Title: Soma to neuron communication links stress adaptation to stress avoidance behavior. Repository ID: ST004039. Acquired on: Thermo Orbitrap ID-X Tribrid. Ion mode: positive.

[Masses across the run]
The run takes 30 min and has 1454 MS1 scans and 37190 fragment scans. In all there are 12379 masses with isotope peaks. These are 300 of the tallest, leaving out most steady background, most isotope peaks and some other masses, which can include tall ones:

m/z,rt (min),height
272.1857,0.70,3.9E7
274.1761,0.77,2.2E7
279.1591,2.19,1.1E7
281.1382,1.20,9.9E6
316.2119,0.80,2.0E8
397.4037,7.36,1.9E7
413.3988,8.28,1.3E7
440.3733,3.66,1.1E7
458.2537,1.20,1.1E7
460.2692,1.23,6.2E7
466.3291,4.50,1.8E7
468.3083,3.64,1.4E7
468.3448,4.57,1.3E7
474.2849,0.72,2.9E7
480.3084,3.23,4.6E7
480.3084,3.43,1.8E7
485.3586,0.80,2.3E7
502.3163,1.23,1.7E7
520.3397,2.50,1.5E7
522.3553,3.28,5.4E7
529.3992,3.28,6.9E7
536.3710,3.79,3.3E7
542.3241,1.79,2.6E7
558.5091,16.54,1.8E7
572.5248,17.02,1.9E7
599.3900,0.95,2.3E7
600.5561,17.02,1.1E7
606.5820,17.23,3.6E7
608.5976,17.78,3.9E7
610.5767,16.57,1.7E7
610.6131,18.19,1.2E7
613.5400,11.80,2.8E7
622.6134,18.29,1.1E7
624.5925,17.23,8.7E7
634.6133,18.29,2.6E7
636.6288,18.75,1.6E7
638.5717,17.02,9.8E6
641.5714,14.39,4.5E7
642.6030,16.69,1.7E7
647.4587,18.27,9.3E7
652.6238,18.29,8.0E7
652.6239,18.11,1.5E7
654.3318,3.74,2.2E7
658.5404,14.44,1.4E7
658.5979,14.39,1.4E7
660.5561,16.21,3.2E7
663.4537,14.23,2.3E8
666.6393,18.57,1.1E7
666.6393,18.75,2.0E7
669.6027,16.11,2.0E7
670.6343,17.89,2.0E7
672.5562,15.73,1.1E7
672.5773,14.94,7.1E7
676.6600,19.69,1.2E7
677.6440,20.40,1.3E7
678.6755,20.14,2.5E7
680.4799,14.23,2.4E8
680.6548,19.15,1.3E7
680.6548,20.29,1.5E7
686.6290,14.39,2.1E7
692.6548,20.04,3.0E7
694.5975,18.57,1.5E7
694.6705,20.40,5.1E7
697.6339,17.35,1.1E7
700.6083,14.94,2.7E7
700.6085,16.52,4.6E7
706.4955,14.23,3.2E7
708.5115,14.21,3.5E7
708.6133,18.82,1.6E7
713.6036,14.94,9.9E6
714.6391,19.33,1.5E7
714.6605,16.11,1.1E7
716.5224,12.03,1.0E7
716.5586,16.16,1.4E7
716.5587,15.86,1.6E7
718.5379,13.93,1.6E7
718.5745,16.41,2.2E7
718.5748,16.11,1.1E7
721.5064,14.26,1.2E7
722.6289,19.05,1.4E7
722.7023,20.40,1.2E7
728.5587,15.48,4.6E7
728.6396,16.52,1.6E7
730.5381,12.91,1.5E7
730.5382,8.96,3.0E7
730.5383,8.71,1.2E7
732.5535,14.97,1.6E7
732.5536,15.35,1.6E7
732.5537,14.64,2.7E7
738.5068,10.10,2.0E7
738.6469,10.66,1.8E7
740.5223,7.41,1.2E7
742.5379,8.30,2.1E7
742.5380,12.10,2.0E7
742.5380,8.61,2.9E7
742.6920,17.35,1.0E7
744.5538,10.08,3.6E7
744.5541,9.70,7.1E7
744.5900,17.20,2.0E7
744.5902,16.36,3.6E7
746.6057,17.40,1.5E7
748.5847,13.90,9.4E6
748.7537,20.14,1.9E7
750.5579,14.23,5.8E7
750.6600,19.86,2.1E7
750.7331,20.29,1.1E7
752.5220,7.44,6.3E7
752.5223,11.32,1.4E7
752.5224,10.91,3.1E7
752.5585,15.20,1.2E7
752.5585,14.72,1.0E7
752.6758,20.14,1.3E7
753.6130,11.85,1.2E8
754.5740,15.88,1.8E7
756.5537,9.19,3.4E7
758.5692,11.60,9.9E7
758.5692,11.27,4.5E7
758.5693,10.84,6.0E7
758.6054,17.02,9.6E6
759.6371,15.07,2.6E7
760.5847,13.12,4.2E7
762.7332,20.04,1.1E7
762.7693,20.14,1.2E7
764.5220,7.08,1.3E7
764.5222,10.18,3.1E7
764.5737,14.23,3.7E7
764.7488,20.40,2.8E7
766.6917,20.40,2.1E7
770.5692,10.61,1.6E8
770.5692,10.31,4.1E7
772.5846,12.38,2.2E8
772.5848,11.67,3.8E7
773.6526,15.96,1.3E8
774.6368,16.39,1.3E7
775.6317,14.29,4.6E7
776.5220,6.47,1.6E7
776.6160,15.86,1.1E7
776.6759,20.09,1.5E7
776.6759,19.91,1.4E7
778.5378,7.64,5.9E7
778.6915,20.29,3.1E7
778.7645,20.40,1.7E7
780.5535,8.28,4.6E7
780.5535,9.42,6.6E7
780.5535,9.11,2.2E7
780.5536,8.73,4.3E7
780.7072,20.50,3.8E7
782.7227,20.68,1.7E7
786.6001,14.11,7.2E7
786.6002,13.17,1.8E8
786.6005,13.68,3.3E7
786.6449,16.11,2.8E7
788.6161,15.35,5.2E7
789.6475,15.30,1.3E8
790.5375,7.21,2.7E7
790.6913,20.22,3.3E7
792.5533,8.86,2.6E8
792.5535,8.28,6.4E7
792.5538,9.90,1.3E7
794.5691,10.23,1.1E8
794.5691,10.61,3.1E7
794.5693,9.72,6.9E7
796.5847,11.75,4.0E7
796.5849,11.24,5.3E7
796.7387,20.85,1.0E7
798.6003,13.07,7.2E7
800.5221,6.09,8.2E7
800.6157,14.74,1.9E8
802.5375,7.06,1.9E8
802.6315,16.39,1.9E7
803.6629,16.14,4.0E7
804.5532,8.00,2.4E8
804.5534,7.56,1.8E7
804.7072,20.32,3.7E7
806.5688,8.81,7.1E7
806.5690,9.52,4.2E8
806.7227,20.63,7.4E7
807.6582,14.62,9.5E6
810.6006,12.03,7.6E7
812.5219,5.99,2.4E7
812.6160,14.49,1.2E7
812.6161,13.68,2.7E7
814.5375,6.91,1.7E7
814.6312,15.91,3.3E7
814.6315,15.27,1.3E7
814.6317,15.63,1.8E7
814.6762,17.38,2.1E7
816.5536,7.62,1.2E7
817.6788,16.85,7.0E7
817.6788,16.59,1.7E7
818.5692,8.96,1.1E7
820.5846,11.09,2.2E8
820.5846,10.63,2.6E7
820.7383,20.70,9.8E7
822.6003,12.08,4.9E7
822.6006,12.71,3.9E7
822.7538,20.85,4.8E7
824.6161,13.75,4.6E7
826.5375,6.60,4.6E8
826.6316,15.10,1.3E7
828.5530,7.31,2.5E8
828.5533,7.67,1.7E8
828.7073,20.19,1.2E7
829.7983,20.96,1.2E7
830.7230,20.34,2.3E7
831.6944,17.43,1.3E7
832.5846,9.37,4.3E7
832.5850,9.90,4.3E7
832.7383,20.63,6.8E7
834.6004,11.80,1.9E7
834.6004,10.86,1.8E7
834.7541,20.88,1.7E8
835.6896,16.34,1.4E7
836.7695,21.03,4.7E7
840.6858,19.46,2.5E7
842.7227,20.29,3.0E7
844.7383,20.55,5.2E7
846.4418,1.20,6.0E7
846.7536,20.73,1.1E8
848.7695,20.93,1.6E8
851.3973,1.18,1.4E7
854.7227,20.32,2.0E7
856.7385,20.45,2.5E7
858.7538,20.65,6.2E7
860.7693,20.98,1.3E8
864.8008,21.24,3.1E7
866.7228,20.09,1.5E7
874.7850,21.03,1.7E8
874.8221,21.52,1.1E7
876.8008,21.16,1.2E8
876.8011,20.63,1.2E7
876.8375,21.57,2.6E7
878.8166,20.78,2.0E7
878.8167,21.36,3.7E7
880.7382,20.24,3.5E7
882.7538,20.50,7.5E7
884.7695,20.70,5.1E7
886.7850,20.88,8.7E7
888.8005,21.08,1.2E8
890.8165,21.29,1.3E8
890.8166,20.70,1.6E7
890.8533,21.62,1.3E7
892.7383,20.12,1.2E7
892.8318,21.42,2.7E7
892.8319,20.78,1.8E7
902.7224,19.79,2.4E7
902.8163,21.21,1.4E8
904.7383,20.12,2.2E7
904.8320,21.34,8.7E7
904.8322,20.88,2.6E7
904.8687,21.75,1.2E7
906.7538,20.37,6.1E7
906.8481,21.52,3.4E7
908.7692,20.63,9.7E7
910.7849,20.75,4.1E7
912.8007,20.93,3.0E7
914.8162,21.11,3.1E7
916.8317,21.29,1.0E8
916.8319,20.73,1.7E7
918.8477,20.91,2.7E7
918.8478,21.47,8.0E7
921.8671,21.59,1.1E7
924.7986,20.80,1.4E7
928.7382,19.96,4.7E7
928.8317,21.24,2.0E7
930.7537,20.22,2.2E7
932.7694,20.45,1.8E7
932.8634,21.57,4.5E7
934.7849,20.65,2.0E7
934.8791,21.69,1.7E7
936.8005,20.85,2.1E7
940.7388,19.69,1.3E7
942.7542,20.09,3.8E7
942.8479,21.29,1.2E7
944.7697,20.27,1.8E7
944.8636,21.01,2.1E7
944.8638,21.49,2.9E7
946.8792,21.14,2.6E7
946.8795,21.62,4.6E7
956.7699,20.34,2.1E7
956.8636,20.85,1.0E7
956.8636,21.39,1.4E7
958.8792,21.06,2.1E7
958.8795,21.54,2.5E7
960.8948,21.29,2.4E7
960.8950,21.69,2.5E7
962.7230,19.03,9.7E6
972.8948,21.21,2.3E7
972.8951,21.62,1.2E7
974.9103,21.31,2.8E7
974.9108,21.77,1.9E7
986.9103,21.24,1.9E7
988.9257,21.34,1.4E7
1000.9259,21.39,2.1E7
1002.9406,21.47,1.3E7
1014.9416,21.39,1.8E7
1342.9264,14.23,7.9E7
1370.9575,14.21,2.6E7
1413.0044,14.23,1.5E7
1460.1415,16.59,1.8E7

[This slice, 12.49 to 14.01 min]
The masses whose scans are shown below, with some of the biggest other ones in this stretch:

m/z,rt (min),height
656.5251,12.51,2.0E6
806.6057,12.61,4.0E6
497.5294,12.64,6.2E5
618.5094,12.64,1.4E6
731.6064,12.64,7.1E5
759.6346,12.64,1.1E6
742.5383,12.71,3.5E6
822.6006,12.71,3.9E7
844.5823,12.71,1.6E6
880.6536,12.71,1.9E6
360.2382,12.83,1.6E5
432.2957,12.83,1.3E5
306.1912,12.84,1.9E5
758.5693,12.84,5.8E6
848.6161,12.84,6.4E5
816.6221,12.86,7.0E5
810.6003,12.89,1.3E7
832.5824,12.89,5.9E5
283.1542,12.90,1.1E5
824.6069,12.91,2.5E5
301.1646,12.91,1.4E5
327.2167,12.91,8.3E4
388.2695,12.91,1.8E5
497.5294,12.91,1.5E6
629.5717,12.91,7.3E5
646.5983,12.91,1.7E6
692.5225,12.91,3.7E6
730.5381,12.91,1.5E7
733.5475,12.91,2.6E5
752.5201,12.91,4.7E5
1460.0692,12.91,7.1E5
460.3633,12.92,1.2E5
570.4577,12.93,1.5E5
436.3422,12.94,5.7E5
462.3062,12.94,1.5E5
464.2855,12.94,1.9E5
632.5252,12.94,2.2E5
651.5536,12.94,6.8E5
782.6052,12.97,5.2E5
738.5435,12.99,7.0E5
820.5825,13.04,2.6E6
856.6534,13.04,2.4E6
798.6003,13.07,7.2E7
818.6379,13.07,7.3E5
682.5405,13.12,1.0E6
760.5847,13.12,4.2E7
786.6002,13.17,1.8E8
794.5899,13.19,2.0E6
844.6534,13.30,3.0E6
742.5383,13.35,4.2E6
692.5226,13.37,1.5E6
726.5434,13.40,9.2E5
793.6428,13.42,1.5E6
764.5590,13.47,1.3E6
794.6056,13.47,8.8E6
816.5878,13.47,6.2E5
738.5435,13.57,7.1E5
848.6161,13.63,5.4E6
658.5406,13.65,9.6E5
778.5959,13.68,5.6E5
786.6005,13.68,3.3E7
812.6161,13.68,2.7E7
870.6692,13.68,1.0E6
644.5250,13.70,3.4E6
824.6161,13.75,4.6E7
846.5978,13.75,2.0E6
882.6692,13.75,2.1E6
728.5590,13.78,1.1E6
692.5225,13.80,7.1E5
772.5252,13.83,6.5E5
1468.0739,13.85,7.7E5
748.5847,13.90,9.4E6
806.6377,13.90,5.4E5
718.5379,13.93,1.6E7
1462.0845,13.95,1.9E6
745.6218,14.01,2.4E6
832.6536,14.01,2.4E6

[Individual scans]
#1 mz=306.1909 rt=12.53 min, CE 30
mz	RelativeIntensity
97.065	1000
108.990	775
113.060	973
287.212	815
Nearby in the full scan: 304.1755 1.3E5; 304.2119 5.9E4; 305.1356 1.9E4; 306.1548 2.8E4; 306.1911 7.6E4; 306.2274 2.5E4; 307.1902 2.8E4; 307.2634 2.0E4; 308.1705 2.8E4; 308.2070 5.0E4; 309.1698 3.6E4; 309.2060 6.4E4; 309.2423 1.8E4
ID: Ion formula C14H28NO6+; adduct and structure open. This ion alone may not settle the call.

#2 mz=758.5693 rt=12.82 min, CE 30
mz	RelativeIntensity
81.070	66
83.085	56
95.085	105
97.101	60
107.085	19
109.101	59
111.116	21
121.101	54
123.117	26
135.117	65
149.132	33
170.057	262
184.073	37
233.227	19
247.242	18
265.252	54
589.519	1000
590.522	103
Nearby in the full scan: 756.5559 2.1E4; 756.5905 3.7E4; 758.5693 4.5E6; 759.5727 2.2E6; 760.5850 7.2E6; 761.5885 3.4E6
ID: Likely formula C42H80NO8P ([M+H]+, ion C42H81NO8P+).
Possible structures for C42H80NO8P [M+H]+ (probability): CCCCCCCC=CCCCCCCCC(=O)OCC(COP(=O)(O)OCCN(C)C)OC(=O)CCCCCCCC=CCCCCCCCC (in silico): 8%; PE-NMe2(20:2(11Z,14Z)/15:0), CCCCCC=CCC=CCCCCCCCCCC(=O)OCC(COP(=O)(O)OCCN(C)C)OC(=O)CCCCCCCCCCCCCC: 4%; CCCCCCCC=CCCCCCCCC(=O)OC(COC(=O)CCCCCCCC=CCCCCCCCC)COP(=O)(O)OCCN(C)C (in silico): 3%; none of these: 85%

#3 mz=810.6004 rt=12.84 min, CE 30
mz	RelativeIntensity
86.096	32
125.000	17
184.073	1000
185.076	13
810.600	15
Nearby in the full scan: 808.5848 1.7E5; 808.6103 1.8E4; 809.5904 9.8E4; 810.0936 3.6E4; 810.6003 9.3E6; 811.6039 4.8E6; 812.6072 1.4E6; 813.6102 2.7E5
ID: Likely formula C46H84NO8P ([M+H]+, ion C46H85NO8P+).

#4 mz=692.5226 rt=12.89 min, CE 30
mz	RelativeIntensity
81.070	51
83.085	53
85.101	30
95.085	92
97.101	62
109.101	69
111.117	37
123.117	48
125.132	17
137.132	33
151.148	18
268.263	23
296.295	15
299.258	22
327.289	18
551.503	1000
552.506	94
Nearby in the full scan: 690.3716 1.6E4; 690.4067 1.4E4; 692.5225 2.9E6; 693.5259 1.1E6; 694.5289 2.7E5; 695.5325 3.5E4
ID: Lipid: PE 32:0 (C37H74NO8P, [M+H]+).

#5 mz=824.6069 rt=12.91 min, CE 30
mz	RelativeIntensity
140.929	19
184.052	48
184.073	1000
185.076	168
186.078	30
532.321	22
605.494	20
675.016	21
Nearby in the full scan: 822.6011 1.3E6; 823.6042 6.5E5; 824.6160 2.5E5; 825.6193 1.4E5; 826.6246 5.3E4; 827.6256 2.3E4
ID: Tentative composition C47H85NO8P+.

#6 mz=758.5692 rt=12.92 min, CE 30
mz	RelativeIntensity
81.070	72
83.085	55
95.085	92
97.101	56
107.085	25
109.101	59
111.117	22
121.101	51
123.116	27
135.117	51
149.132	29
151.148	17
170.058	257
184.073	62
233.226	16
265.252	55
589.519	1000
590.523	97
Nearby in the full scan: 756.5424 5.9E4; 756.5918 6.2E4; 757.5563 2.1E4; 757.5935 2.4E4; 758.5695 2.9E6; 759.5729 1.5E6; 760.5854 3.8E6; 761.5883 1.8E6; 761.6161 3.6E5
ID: Likely formula C42H80NO8P ([M+H]+, ion C42H81NO8P+).
Possible structures for C42H80NO8P [M+H]+ (probability): CCCCCCCC=CCCCCCCCC(=O)OCC(COP(=O)(O)OCCN(C)C)OC(=O)CCCCCCCC=CCCCCCCCC (in silico): 8%; PE-NMe2(20:2(11Z,14Z)/15:0), CCCCCC=CCC=CCCCCCCCCCC(=O)OCC(COP(=O)(O)OCCN(C)C)OC(=O)CCCCCCCCCCCCCC: 4%; CCCCCCCC=CCCCCCCCC(=O)OC(COC(=O)CCCCCCCC=CCCCCCCCC)COP(=O)(O)OCCN(C)C (in silico): 3%; none of these: 85%

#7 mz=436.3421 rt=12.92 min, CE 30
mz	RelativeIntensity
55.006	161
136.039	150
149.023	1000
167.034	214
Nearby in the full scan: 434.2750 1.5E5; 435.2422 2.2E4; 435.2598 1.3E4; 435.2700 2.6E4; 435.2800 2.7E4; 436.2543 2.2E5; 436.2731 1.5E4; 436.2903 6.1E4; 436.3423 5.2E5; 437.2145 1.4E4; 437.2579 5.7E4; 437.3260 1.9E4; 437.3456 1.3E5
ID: Ion formula C26H46NO4+; adduct and structure open.
Possible structures for C26H42O4 [M+NH4]+ (probability): Dinonyl phthalate, CCCCCCCCCOC(=O)c1ccccc1C(=O)OCCCCCCCCC: 9%; 2-octadecoxycarbonylbenzoic acid, CCCCCCCCCCCCCCCCCCOC(=O)c1ccccc1C(=O)O: 4%; Octyl decyl phthalate, CCCCCCCCCCOC(=O)c1ccccc1C(=O)OCCCCCCCC: 3%; none of these: 84%

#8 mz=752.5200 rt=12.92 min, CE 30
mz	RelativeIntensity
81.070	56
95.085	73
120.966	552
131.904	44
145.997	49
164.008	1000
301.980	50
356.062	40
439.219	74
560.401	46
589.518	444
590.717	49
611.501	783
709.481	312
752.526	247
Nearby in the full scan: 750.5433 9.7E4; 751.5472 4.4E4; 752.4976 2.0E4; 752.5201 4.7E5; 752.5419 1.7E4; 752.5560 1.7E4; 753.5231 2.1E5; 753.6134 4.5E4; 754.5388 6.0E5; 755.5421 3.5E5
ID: Likely formula C40H76NO8P ([M+Na]+, ion C40H76NNaO8P+).

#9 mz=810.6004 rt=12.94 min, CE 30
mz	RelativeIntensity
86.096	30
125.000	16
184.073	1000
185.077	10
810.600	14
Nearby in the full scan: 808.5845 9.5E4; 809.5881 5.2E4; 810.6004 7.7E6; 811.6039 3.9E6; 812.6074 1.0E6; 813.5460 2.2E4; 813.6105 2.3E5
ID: Likely formula C46H84NO8P ([M+H]+, ion C46H85NO8P+). Class: Glycerophospholipids.

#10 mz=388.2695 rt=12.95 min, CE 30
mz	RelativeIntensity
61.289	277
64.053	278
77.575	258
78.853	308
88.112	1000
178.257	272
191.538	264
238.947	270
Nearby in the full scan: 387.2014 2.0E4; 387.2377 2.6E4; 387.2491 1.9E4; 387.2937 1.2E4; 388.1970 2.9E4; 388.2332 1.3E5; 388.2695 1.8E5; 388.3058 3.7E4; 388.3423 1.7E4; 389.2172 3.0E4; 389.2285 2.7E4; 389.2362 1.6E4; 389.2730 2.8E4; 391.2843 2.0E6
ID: Tentative composition C20H38NO6+. This ion alone may not settle the call. Much of the strong signal is not assigned to this ion. The spectrum may be mixed.

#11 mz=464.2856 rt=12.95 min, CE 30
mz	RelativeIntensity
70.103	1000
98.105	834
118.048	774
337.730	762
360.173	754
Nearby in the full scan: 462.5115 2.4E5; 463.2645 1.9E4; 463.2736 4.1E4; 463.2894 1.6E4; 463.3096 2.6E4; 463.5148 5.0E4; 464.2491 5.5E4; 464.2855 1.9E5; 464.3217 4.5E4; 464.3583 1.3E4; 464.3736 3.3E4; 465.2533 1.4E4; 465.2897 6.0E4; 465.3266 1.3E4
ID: Tentative composition C22H42NO9+. This ion alone may not settle the call. Much of the strong signal is not assigned to this ion. The spectrum may be mixed.

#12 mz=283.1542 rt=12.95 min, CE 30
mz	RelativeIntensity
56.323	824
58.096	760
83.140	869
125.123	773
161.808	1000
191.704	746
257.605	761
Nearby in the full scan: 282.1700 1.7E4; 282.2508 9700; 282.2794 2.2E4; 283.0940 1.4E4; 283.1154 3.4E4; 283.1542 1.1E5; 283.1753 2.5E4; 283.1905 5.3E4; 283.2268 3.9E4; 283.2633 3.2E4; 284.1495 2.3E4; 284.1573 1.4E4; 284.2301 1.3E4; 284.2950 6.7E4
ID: Ion formula C15H23O5+; adduct and structure open. May be an in-source fragment. Much of the strong signal is not assigned to this ion. The spectrum may be mixed.

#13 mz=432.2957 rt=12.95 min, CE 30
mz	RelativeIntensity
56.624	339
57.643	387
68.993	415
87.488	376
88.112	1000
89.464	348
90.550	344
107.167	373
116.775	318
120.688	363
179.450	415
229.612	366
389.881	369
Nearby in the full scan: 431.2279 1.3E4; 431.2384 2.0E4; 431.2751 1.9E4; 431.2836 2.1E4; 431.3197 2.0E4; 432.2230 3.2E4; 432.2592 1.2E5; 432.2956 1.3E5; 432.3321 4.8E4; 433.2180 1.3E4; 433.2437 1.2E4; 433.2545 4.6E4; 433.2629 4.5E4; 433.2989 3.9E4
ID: Tentative composition C22H42NO7+. This scan alone may not settle the call. Much of the strong signal is not assigned to this ion. The spectrum may be mixed.

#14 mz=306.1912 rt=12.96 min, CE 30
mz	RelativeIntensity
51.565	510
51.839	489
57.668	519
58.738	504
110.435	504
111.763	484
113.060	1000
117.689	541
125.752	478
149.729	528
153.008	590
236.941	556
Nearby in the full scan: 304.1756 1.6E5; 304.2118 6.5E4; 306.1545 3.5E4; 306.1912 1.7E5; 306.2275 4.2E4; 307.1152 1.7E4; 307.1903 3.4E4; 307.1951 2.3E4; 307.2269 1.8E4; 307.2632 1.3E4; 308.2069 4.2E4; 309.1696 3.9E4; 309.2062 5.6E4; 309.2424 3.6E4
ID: Tentative composition C14H28NO6+. This ion alone may not settle the call. Much of the strong signal is not assigned to this ion.

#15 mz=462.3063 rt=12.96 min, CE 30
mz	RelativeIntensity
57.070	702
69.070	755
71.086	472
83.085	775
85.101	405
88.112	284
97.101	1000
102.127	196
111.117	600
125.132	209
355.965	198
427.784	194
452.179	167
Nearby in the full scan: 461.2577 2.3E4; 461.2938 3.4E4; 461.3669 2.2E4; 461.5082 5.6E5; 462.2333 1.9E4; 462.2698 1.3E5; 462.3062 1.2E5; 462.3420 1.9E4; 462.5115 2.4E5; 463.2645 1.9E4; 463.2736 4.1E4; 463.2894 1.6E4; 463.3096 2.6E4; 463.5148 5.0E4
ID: Small ions: 111.117 C8H15+, 97.101 C7H13+, 83.085 C6H11+, 69.070 C5H9+, 57.070 C4H9+. Tentative formulas, best first: C23H44NO8+ 0.90. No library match. The spectrum may be mixed.

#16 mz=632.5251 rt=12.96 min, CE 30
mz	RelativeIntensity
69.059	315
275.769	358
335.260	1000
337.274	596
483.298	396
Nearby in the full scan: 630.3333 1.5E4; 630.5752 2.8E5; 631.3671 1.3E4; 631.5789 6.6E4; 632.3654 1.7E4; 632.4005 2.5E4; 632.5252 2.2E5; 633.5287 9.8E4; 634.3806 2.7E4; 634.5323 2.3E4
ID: Ion formula C39H70NO5+; adduct and structure open. Class: Glycerolipids.

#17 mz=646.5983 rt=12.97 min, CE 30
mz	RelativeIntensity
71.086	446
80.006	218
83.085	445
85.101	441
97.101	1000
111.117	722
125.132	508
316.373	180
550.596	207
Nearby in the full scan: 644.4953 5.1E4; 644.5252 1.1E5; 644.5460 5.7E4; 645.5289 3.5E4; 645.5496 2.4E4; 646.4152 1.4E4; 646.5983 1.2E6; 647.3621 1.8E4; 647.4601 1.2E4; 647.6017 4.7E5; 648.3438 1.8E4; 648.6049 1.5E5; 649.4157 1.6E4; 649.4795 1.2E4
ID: Tentative composition C38H80NO6+. This ion alone may not settle the call.

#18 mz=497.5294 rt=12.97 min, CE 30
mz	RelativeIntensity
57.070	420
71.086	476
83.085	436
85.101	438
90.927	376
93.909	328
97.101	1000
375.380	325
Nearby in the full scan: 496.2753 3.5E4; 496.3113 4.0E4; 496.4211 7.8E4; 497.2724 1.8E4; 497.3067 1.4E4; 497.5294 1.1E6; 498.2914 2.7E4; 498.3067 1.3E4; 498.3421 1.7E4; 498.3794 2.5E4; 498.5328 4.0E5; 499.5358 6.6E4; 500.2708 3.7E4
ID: Tentative composition C33H69O2+.
Possible structures for C33H68O2 [M+H]+ (probability): tritriacontane-1,33-diol, OCCCCCCCCCCCCCCCCCCCCCCCCCCCCCCCCCO: 9%; CCCCCCCCCCCCCCCC(O)CCCCCCCCCCCCCCCCCO (in silico): 5%; none of these: 86%

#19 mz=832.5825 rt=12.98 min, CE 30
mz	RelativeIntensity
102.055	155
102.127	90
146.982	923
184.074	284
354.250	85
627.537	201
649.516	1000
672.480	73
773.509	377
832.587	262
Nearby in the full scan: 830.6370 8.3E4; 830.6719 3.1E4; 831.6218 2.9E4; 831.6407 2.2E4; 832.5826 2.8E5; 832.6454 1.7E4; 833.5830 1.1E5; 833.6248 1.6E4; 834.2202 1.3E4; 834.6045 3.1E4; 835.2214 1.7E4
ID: Likely formula C46H84NO8P ([M+Na]+, ion C46H84NNaO8P+).

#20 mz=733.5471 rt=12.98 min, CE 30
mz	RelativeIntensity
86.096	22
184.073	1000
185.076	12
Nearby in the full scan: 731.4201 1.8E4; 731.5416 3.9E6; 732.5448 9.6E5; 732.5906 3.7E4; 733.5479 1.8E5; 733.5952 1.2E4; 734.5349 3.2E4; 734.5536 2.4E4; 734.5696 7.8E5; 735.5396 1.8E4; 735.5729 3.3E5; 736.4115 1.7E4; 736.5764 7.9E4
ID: Tentative composition C39H78N2O8P+. This ion alone may not settle the call.

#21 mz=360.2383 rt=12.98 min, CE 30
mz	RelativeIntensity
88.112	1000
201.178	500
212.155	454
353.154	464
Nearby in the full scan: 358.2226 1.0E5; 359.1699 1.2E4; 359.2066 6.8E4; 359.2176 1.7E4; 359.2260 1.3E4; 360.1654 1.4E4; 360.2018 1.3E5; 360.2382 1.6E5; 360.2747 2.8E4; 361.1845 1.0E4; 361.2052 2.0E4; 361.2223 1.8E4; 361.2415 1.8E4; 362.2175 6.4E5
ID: Tentative composition C18H34NO6+. This ion alone may not settle the call. The spectrum may be mixed.

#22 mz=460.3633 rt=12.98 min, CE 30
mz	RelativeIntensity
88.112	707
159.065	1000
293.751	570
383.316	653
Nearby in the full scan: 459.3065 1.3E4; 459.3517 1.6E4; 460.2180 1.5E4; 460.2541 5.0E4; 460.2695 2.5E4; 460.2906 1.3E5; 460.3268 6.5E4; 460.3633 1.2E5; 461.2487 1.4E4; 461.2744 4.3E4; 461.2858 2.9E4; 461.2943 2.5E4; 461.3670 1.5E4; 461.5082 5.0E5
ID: Tentative composition C25H50NO6+. The spectrum may be mixed.

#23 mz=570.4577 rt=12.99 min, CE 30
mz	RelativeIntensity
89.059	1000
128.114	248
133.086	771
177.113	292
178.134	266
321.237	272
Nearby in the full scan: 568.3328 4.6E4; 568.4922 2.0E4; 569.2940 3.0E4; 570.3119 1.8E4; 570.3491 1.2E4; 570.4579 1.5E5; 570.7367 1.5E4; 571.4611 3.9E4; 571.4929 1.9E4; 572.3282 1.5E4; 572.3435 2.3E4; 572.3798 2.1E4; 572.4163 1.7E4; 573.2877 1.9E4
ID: Likely formula C29H60O9 ([M+NH4]+, ion C29H64NO9+). Class: Organooxygen compounds.
Possible structures for C29H60O9 [M+NH4]+ (probability): CCCCCCCCCCCC(C)OCCOCCOCCOCCOCCOCCOCCOCCO: 26%; CCCCCCCCCCCCCOCCOCCOCCOCCOCCOCCOCCOCCO: 14%; CCCCCCCCCCC(CC)OCCOCCOCCOCCOCCOCCOCCOCCO (in silico): 4%; CCCCCCC(CCCCCC)OCCOCCOCCOCCOCCOCCOCCOCCO (in silico): 3%; none of these: 53%

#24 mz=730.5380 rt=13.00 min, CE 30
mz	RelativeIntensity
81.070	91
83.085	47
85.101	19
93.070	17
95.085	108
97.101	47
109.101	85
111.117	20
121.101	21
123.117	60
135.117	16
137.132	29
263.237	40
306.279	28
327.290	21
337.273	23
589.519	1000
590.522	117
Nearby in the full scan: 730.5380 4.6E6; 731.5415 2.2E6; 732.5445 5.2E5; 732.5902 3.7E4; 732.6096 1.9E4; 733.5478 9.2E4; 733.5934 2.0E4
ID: PE 35:2, C40H76NO8P, [M+H]+; phosphatidylethanolamine by its class-specific fragments. Only the total of carbons and double bonds is known.

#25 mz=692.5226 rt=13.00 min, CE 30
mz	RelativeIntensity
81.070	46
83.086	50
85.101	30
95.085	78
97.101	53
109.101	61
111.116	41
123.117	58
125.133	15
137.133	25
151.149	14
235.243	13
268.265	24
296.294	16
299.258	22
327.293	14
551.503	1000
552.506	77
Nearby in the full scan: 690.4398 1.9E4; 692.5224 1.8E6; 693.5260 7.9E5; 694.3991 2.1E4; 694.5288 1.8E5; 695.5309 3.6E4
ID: [M+H]+ of PE 32:0, C37H74NO8P (rule-based lipid annotation).

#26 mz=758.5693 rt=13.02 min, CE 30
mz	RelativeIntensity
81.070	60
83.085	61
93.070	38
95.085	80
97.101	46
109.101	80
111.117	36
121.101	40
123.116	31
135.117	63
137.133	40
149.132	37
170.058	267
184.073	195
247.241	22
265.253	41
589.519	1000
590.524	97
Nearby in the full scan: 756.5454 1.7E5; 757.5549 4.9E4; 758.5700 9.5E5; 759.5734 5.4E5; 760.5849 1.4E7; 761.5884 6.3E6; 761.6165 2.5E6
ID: Likely formula C42H80NO8P ([M+H]+, ion C42H81NO8P+).
Possible structures for C42H80NO8P [M+H]+ (probability): CCCCCCCC=CCCCCCCCC(=O)OCC(COP(=O)(O)OCCN(C)C)OC(=O)CCCCCCCC=CCCCCCCCC (in silico): 8%; PE-NMe2(20:2(11Z,14Z)/15:0), CCCCCC=CCC=CCCCCCCCCCC(=O)OCC(COP(=O)(O)OCCN(C)C)OC(=O)CCCCCCCCCCCCCC: 4%; CCCCCCCC=CCCCCCCCC(=O)OC(COC(=O)CCCCCCCC=CCCCCCCCC)COP(=O)(O)OCCN(C)C (in silico): 3%; none of these: 85%

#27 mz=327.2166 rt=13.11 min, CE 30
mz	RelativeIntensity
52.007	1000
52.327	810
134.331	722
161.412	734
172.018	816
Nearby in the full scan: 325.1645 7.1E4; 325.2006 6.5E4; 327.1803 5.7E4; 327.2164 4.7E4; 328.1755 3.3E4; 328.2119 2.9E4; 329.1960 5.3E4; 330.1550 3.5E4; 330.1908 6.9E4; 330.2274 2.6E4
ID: Tentative composition C18H31O5+. This ion alone may not settle the call. Much of the strong signal is not assigned to this ion. The spectrum may be mixed.

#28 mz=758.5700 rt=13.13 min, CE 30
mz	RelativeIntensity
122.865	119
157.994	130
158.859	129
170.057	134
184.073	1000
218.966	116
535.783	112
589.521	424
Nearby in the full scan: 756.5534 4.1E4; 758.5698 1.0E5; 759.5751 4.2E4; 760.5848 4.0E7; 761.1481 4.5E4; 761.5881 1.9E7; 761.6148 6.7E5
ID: PC 34:2, C42H80NO8P, [M+H]+; phosphatidylcholine by its class-specific fragments. Only the total of carbons and double bonds is known.

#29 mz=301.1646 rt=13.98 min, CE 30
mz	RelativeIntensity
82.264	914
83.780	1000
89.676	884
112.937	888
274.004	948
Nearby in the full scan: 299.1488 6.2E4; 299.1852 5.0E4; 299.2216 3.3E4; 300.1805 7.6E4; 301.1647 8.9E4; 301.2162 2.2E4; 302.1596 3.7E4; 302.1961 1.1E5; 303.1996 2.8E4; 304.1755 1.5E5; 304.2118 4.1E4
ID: Tentative composition C15H25O6+. This ion alone may not settle the call. Much of the strong signal is not assigned to this ion.

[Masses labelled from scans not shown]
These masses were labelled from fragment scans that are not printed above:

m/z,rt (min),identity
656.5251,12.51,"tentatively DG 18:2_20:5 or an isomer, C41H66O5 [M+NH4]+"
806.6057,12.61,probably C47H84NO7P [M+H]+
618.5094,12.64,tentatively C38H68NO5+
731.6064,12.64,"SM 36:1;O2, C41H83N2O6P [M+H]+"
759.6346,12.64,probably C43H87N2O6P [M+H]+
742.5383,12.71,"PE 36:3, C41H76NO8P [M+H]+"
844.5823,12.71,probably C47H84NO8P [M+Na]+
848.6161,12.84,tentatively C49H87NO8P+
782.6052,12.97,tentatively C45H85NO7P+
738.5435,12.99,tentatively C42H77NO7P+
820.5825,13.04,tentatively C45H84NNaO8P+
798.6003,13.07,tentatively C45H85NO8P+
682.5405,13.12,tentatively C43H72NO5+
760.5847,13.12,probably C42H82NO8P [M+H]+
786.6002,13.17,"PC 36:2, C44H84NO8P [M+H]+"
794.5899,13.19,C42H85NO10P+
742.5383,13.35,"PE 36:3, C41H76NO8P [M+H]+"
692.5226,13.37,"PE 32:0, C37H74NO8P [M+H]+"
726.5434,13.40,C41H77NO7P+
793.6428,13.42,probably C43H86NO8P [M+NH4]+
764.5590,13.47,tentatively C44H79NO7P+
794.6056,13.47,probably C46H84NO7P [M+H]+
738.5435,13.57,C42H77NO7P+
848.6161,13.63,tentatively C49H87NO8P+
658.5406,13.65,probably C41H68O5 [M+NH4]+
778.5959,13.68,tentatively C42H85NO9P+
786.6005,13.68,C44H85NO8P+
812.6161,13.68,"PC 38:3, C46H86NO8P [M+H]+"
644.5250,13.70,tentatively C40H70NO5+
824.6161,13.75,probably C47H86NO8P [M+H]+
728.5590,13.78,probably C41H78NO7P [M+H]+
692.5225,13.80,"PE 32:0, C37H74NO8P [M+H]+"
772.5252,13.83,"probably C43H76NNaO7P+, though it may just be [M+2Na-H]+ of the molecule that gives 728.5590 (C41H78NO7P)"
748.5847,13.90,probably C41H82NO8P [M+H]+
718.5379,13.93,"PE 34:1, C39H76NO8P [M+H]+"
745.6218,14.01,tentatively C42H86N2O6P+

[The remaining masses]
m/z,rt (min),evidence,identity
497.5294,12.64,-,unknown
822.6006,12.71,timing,probably [M+H]+ of the molecule that gives 844.5823 (C47H84NO8P)
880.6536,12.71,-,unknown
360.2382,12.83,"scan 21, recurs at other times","tentatively C18H34NO6+ (the spectrum may be mixed) (perhaps background, or a peak's tail)"
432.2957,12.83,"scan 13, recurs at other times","tentatively C22H42NO7+ (the spectrum may be mixed) (perhaps background, or a peak's tail)"
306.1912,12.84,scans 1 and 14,probably C14H28NO6+
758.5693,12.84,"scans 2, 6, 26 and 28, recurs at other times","PC 34:2, C42H80NO8P [M+H]+ (perhaps background, or a peak's tail)"
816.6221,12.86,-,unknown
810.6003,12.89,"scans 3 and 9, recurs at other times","probably C46H84NO8P [M+H]+ (perhaps background, or a peak's tail)"
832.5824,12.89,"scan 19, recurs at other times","probably C46H84NO8P [M+Na]+ (perhaps background, or a peak's tail)"
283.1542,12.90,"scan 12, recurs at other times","probably C15H23O5+ (the spectrum may be mixed) (perhaps background, or a peak's tail)"
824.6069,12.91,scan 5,perhaps an isotope peak of C47H85NO8P+
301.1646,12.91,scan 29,tentatively C15H25O6+ (the spectrum may be mixed)
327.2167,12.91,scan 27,tentatively C18H31O5+ (the spectrum may be mixed)
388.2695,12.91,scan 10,tentatively C20H38NO6+ (the spectrum may be mixed)
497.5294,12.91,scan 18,tentatively C33H69O2+
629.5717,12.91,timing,probably [M+H]+ of the molecule that gives 646.5983 (tentatively C38H76O6)
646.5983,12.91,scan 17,"tentatively C38H80NO6+, which with 629.5717 and 651.5536 fits [M+NH4]+ of C38H76O6"
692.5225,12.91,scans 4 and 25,"PE 32:0, C37H74NO8P [M+H]+"
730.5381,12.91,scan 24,"PE 35:2, C40H76NO8P [M+H]+"
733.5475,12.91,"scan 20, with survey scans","probably an isotope peak of 730.5381, and not the ion that its scan alone suggests"
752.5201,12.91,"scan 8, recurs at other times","probably C40H76NO8P [M+Na]+ (perhaps background, or a peak's tail)"
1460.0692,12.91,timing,probably [2M+H]+ of the molecule that gives 730.5381 (PE 35:2)
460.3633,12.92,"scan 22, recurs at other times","tentatively C25H50NO6+ (the spectrum may be mixed) (perhaps background, or a peak's tail)"
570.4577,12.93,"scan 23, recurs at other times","probably C29H60O9 [M+NH4]+ (perhaps background, or a peak's tail)"
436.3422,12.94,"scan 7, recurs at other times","C26H46NO4+ (perhaps background, or a peak's tail)"
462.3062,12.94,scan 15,unknown
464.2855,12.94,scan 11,tentatively C22H42NO9+ (the spectrum may be mixed)
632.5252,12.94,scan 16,C39H70NO5+
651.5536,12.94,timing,probably [M+Na]+ of the molecule that gives 646.5983 (tentatively C38H76O6)
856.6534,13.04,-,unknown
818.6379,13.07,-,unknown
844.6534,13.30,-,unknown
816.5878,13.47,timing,probably [M+Na]+ of the molecule that gives 794.6056 (C46H84NO7P)
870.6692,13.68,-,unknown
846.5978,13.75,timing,probably [M+Na]+ of the molecule that gives 824.6161 (C47H86NO8P)
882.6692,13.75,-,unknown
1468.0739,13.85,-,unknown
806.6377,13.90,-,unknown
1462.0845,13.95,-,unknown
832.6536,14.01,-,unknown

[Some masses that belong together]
- At 12.71 min, 2 masses probably come from one molecule, C47H84NO8P: 844.5823 [M+Na]+ and 822.6006 [M+H]+.
- At 12.91 min, 2 masses probably come from one molecule, PE 35:2 (C40H76NO8P): 730.5381 [M+H]+ and 1460.0692 [2M+H]+.
- At 12.91 min, 3 masses probably come from one molecule, C38H76O6: 646.5983 [M+NH4]+, 629.5717 [M+H]+ and 651.5536 [M+Na]+.
- At 13.47 min, 2 masses probably come from one molecule, C46H84NO7P: 794.6056 [M+H]+ and 816.5878 [M+Na]+.
- At 13.75 min, 2 masses probably come from one molecule, C47H86NO8P: 824.6161 [M+H]+ and 846.5978 [M+Na]+.